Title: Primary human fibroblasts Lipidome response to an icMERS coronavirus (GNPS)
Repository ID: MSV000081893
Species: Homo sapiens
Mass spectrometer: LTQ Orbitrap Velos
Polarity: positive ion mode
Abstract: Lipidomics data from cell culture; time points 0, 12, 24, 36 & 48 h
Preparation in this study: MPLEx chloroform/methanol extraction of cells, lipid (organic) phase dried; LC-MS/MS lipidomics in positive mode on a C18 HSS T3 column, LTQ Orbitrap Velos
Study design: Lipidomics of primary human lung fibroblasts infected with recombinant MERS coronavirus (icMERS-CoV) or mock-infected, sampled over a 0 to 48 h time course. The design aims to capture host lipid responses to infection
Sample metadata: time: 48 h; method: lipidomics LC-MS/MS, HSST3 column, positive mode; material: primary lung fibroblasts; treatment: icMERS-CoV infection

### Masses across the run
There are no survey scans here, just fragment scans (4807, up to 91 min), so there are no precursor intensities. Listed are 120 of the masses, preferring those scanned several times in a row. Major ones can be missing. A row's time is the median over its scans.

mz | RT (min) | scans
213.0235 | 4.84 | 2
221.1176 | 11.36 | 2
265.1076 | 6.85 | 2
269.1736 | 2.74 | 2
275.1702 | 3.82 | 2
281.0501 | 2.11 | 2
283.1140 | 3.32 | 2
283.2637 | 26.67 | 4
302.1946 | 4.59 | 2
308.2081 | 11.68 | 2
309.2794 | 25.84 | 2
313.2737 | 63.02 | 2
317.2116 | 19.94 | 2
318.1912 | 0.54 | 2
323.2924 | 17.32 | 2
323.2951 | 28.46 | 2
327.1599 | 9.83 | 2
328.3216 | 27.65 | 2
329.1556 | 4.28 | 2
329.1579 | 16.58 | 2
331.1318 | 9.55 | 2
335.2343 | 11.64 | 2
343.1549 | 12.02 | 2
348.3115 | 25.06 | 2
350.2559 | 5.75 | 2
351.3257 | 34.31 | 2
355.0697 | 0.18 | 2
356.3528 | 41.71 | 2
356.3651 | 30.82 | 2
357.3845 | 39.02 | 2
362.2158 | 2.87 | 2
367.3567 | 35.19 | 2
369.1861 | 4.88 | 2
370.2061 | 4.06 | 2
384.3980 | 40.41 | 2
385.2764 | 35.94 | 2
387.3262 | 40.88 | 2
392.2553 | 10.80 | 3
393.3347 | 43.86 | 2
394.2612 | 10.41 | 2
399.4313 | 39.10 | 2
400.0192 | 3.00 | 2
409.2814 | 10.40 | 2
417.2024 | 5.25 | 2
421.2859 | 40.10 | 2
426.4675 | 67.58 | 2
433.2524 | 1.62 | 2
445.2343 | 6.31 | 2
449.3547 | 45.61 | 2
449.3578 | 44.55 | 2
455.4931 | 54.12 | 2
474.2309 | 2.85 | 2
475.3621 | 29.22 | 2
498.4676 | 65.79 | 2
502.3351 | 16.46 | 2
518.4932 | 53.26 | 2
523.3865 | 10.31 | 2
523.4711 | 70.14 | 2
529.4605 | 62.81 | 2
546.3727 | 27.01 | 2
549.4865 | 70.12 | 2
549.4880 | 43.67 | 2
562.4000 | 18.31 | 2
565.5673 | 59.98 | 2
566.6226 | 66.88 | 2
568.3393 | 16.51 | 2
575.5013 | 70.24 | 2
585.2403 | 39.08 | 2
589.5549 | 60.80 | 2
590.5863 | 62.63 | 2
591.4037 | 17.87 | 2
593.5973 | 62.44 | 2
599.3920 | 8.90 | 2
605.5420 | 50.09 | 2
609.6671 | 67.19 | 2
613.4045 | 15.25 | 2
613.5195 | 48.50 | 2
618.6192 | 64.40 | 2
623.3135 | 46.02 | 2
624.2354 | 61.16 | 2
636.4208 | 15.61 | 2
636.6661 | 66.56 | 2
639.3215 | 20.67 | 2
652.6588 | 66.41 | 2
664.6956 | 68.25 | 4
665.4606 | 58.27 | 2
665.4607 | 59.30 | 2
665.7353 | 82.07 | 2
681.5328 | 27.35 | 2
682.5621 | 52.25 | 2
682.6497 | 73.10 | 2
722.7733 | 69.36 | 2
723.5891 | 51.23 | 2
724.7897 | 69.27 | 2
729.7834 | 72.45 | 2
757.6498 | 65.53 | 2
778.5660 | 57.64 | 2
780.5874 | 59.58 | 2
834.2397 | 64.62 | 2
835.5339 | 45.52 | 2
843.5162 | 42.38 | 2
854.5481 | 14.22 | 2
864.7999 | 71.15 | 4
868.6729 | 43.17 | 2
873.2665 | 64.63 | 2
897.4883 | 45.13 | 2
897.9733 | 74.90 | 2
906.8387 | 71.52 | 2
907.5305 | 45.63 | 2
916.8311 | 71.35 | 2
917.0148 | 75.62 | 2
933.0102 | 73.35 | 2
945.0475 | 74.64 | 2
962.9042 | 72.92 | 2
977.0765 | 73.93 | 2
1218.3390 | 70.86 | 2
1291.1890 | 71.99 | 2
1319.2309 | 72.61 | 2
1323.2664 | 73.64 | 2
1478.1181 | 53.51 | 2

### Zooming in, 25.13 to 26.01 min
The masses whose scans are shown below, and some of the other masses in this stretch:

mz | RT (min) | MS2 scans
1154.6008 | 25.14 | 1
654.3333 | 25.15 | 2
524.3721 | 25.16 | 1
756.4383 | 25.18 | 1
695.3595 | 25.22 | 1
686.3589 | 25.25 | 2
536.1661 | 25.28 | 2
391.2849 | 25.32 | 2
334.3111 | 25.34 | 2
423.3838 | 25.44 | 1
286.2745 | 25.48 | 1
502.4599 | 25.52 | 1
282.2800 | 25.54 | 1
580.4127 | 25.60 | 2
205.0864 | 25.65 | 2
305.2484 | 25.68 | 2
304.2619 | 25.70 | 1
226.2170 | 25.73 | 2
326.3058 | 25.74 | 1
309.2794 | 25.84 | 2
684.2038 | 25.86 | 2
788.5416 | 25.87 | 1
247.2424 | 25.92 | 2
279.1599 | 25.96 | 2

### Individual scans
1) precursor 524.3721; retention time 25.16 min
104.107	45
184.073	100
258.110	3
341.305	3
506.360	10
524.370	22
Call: lysophosphatidylcholine; LPC 18:0; C26H54NO7P; [M+H]+. The spectrum gives chain length, not branching or attachment site.
Peak assignments:
  104.107 = C5H14NO+
  184.073 = C5H15NO4P+
  506.360 = C26H53NO6P+
  524.370 = C26H55NO7P+ precursor

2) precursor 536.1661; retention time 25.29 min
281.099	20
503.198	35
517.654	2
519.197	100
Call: Likely siloxane background ion. A better scan would help confirm this.

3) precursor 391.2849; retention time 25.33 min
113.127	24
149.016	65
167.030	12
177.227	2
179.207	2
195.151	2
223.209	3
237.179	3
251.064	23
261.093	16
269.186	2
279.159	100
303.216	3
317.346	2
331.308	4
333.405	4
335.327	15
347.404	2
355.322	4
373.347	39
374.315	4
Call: Ion formula probably C24H39O4+. Much of the strong signal is not assigned to this ion.

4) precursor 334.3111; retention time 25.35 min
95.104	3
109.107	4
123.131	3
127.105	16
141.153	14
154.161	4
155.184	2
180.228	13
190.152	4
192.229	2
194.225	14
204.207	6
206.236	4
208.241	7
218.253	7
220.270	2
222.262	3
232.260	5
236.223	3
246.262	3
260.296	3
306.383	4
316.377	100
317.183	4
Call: Composition C22H40NO+; not identified further. A better scan would help confirm this. Much of the strong signal is not assigned to this ion.

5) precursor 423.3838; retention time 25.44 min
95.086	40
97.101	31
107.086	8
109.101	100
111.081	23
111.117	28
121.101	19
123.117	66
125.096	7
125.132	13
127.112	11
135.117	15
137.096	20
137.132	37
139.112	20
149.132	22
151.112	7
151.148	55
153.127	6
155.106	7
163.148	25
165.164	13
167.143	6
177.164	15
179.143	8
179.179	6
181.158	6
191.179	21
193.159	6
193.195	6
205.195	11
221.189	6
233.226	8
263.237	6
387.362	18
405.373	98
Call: Composition C27H51O3+; not identified further.
Peak assignments:
  95.086 = C7H11+
  97.101 = C7H13+
  107.086 = C8H11+
  109.101 = C8H13+
  111.081 = C7H11O+
  111.117 = C8H15+
  121.101 = C9H13+
  123.117 = C9H15+
  125.096 = C8H13O+
  125.132 = C9H17+
  127.112 = C8H15O+
  135.117 = C10H15+
  137.096 = C9H13O+
  137.132 = C10H17+
  139.112 = C9H15O+
  149.132 = C11H17+
  151.112 = C10H15O+
  151.148 = C11H19+
  153.127 = C10H17O+
  155.106 = C9H15O2+
  163.148 = C12H19+
  165.164 = C12H21+
  167.143 = C11H19O+
  177.164 = C13H21+
  179.143 = C12H19O+
  179.179 = C13H23+
  181.158 = C12H21O+
  191.179 = C14H23+
  193.159 = C13H21O+
  193.195 = C14H25+
  205.195 = C15H25+
  221.189 = C15H25O+
  233.226 = C17H29+
  263.237 = C18H31O+
  387.362 = C27H47O+
  405.373 = C27H49O2+

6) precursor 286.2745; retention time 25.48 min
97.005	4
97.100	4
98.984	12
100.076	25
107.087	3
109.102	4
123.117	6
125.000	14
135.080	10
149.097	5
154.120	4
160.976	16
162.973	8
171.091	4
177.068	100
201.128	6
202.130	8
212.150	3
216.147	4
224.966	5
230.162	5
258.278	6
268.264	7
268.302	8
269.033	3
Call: C17H36NO2+; most likely C17H35NO2 as [M+H]+. No structure assigned.

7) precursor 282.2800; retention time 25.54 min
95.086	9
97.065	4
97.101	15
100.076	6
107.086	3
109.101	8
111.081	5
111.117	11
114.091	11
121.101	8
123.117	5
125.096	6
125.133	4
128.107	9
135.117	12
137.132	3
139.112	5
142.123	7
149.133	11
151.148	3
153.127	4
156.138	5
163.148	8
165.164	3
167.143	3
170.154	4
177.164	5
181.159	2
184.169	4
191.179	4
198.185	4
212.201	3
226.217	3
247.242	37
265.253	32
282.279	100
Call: C18H35NO, seen as [M+H]+: FA 18:1 amide. Double-bond position and branching are not determined.
Peak assignments:
  95.086 = C7H11+
  97.065 = C6H9O+
  97.101 = C7H13+
  100.076 = C5H10NO+
  107.086 = C8H11+
  109.101 = C8H13+
  111.081 = C7H11O+
  111.117 = C8H15+
  114.091 = C6H12NO+
  121.101 = C9H13+
  123.117 = C9H15+
  125.096 = C8H13O+
  125.133 = C9H17+
  128.107 = C7H14NO+
  135.117 = C10H15+
  137.132 = C10H17+
  139.112 = C9H15O+
  142.123 = C8H16NO+
  149.133 = C11H17+
  151.148 = C11H19+
  153.127 = C10H17O+
  156.138 = C9H18NO+
  165.164 = C12H21+
  167.143 = C11H19O+
  170.154 = C10H20NO+
  181.159 = C12H21O+
  184.169 = C11H22NO+
  198.185 = C12H24NO+
  212.201 = C13H26NO+
  226.217 = C14H28NO+
  247.242 = C18H31+
  265.253 = C18H33O+
  282.279 = C18H36NO+ precursor

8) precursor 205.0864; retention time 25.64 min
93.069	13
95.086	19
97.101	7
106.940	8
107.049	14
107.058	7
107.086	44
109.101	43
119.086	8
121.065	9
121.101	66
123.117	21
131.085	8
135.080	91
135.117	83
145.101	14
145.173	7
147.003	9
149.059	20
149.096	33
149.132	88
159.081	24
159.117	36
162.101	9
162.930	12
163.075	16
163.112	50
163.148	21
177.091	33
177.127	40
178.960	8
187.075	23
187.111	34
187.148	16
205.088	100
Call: Composition C12H13O3+; not identified further.

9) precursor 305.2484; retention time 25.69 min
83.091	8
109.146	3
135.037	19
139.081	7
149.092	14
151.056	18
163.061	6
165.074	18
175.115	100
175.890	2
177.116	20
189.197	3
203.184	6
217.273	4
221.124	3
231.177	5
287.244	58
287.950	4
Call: Ion formula probably C20H33O2+. A better scan would help confirm this. Much of the strong signal is not assigned to this ion.

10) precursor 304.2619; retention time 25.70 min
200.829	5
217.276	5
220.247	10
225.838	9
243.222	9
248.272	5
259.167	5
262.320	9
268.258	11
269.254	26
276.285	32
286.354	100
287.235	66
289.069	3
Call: Ion formula probably C18H35NNaO+. Another ion of the same compound would help confirm this.

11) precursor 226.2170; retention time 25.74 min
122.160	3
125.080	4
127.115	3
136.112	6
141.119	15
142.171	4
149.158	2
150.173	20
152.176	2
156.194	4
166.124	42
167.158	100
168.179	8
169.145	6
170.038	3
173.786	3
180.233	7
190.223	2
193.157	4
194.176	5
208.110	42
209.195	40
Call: Ion formula probably C14H28NO+. A better scan would help confirm this. Much of the strong signal is not assigned to this ion.

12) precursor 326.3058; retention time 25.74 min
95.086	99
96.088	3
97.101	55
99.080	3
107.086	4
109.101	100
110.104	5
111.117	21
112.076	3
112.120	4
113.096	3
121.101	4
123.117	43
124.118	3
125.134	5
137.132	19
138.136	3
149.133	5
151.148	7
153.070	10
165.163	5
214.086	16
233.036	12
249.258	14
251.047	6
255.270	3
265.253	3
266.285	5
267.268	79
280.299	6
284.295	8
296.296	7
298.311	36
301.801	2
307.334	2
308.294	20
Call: C20H40NO2+; most likely C20H39NO2 as [M+H]+. No structure assigned.
Peak assignments:
  95.086 = C7H11+
  97.101 = C7H13+
  109.101 = C8H13+
  111.117 = C8H15+
  121.101 = C9H13+
  123.117 = C9H15+
  125.134 = C9H17+
  137.132 = C10H17+
  149.133 = C11H17+
  151.148 = C11H19+
  165.163 = C12H21+
  249.258 = C18H33+
  266.285 = C18H36N+
  267.268 = C18H35O+
  280.299 = C19H38N+
  284.295 = C18H38NO+
  296.296 = C19H38NO+
  298.311 = C19H40NO+
  308.294 = C20H38NO+
Chance of each structure for C20H39NO2 [M+H]+:
  N-(2-oxoethyl)octadecanamide, CCCCCCCCCCCCCCCCCC(=O)NCC=O: 0.24
  other: 0.76

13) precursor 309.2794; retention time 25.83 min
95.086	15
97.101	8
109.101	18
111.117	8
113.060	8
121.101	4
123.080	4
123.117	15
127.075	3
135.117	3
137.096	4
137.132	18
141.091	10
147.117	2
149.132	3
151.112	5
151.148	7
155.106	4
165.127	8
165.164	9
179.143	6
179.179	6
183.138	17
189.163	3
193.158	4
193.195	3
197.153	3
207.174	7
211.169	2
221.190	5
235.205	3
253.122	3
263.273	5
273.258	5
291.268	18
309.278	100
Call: Composition C20H37O2+; not identified further.
Peak assignments:
  95.086 = C7H11+
  97.101 = C7H13+
  109.101 = C8H13+
  111.117 = C8H15+
  113.060 = C6H9O2+
  121.101 = C9H13+
  123.080 = C8H11O+
  123.117 = C9H15+
  127.075 = C7H11O2+
  135.117 = C10H15+
  137.096 = C9H13O+
  137.132 = C10H17+
  141.091 = C8H13O2+
  147.117 = C11H15+
  149.132 = C11H17+
  151.112 = C10H15O+
  151.148 = C11H19+
  155.106 = C9H15O2+
  165.127 = C11H17O+
  165.164 = C12H21+
  179.143 = C12H19O+
  179.179 = C13H23+
  183.138 = C11H19O2+
  193.158 = C13H21O+
  193.195 = C14H25+
  197.153 = C12H21O2+
  207.174 = C14H23O+
  211.169 = C13H23O2+
  221.190 = C15H25O+
  235.205 = C16H27O+
  263.273 = C19H35+
  273.258 = C20H33+
  291.268 = C20H35O+
  309.278 = C20H37O2+ precursor

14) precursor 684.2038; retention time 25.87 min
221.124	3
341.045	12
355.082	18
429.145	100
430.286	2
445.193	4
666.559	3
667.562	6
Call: Likely siloxane background ion. A better scan would help confirm this.

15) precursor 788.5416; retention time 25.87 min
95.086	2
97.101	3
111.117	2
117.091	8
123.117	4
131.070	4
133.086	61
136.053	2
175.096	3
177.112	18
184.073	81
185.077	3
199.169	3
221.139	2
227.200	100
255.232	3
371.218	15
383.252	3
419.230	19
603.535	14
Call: Likely the lipid PS 36:2 (C42H78NO10P, [M+H]+).
Peak assignments:
  117.091 = C6H13O2+
  123.117 = C9H15+
  184.073 = C5H15NO4P+
  227.200 = C14H27O2+
  371.218 = C16H36O7P+
  603.535 = C39H71O4+

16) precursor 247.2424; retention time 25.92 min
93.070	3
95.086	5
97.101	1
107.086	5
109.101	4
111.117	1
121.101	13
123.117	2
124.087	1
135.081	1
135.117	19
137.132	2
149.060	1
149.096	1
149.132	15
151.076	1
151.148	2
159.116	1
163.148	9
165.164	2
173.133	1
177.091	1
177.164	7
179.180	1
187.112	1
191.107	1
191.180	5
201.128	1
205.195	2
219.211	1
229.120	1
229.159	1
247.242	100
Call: Composition C18H31+; not identified further.
Peak assignments:
  93.070 = C7H9+
  95.086 = C7H11+
  97.101 = C7H13+
  107.086 = C8H11+
  109.101 = C8H13+
  121.101 = C9H13+
  123.117 = C9H15+
  135.117 = C10H15+
  137.132 = C10H17+
  149.132 = C11H17+
  151.148 = C11H19+
  163.148 = C12H19+
  165.164 = C12H21+
  177.164 = C13H21+
  179.180 = C13H23+
  191.180 = C14H23+
  205.195 = C15H25+
  247.242 = C18H31+ precursor

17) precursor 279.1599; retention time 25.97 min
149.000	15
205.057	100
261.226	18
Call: Composition C16H23O4+; not identified further. A better scan would help confirm this. Much of the strong signal is not assigned to this ion.

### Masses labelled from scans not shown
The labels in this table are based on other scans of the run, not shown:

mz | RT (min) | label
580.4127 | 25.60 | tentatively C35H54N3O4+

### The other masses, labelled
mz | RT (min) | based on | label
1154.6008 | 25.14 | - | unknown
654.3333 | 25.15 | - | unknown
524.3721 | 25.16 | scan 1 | LPC 18:0, C26H54NO7P [M+H]+
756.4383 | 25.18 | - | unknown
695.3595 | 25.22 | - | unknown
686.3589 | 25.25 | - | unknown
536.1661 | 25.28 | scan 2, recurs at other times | probably a siloxane background ion (perhaps background, or a peak's tail)
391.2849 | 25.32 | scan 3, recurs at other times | tentatively C24H39O4+ (the spectrum may be mixed) (perhaps background, or a peak's tail)
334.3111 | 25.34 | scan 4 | probably C22H40NO+ (the spectrum may be mixed)
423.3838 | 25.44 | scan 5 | C27H51O3+
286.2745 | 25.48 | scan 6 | probably C17H35NO2 [M+H]+
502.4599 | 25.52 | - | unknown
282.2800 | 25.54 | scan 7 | putatively FA 18:1 amide, C18H35NO [M+H]+, usually a lab contaminant
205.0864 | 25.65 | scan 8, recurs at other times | probably C12H13O3+ (perhaps background, or a peak's tail)
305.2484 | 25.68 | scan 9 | tentatively C20H33O2+ (the spectrum may be mixed)
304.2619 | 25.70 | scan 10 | tentatively C18H35NNaO+
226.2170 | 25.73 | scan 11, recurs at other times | tentatively C14H28NO+ (the spectrum may be mixed) (perhaps background, or a peak's tail)
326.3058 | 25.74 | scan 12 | probably C20H39NO2 [M+H]+
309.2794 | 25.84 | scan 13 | C20H37O2+
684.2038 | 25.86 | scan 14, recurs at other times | probably a siloxane background ion (perhaps background, or a peak's tail)
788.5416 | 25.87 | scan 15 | likely PS 36:2, C42H78NO10P [M+H]+
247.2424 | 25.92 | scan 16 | C18H31+
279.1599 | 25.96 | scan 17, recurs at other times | probably C16H23O4+ (the spectrum may be mixed) (perhaps background, or a peak's tail)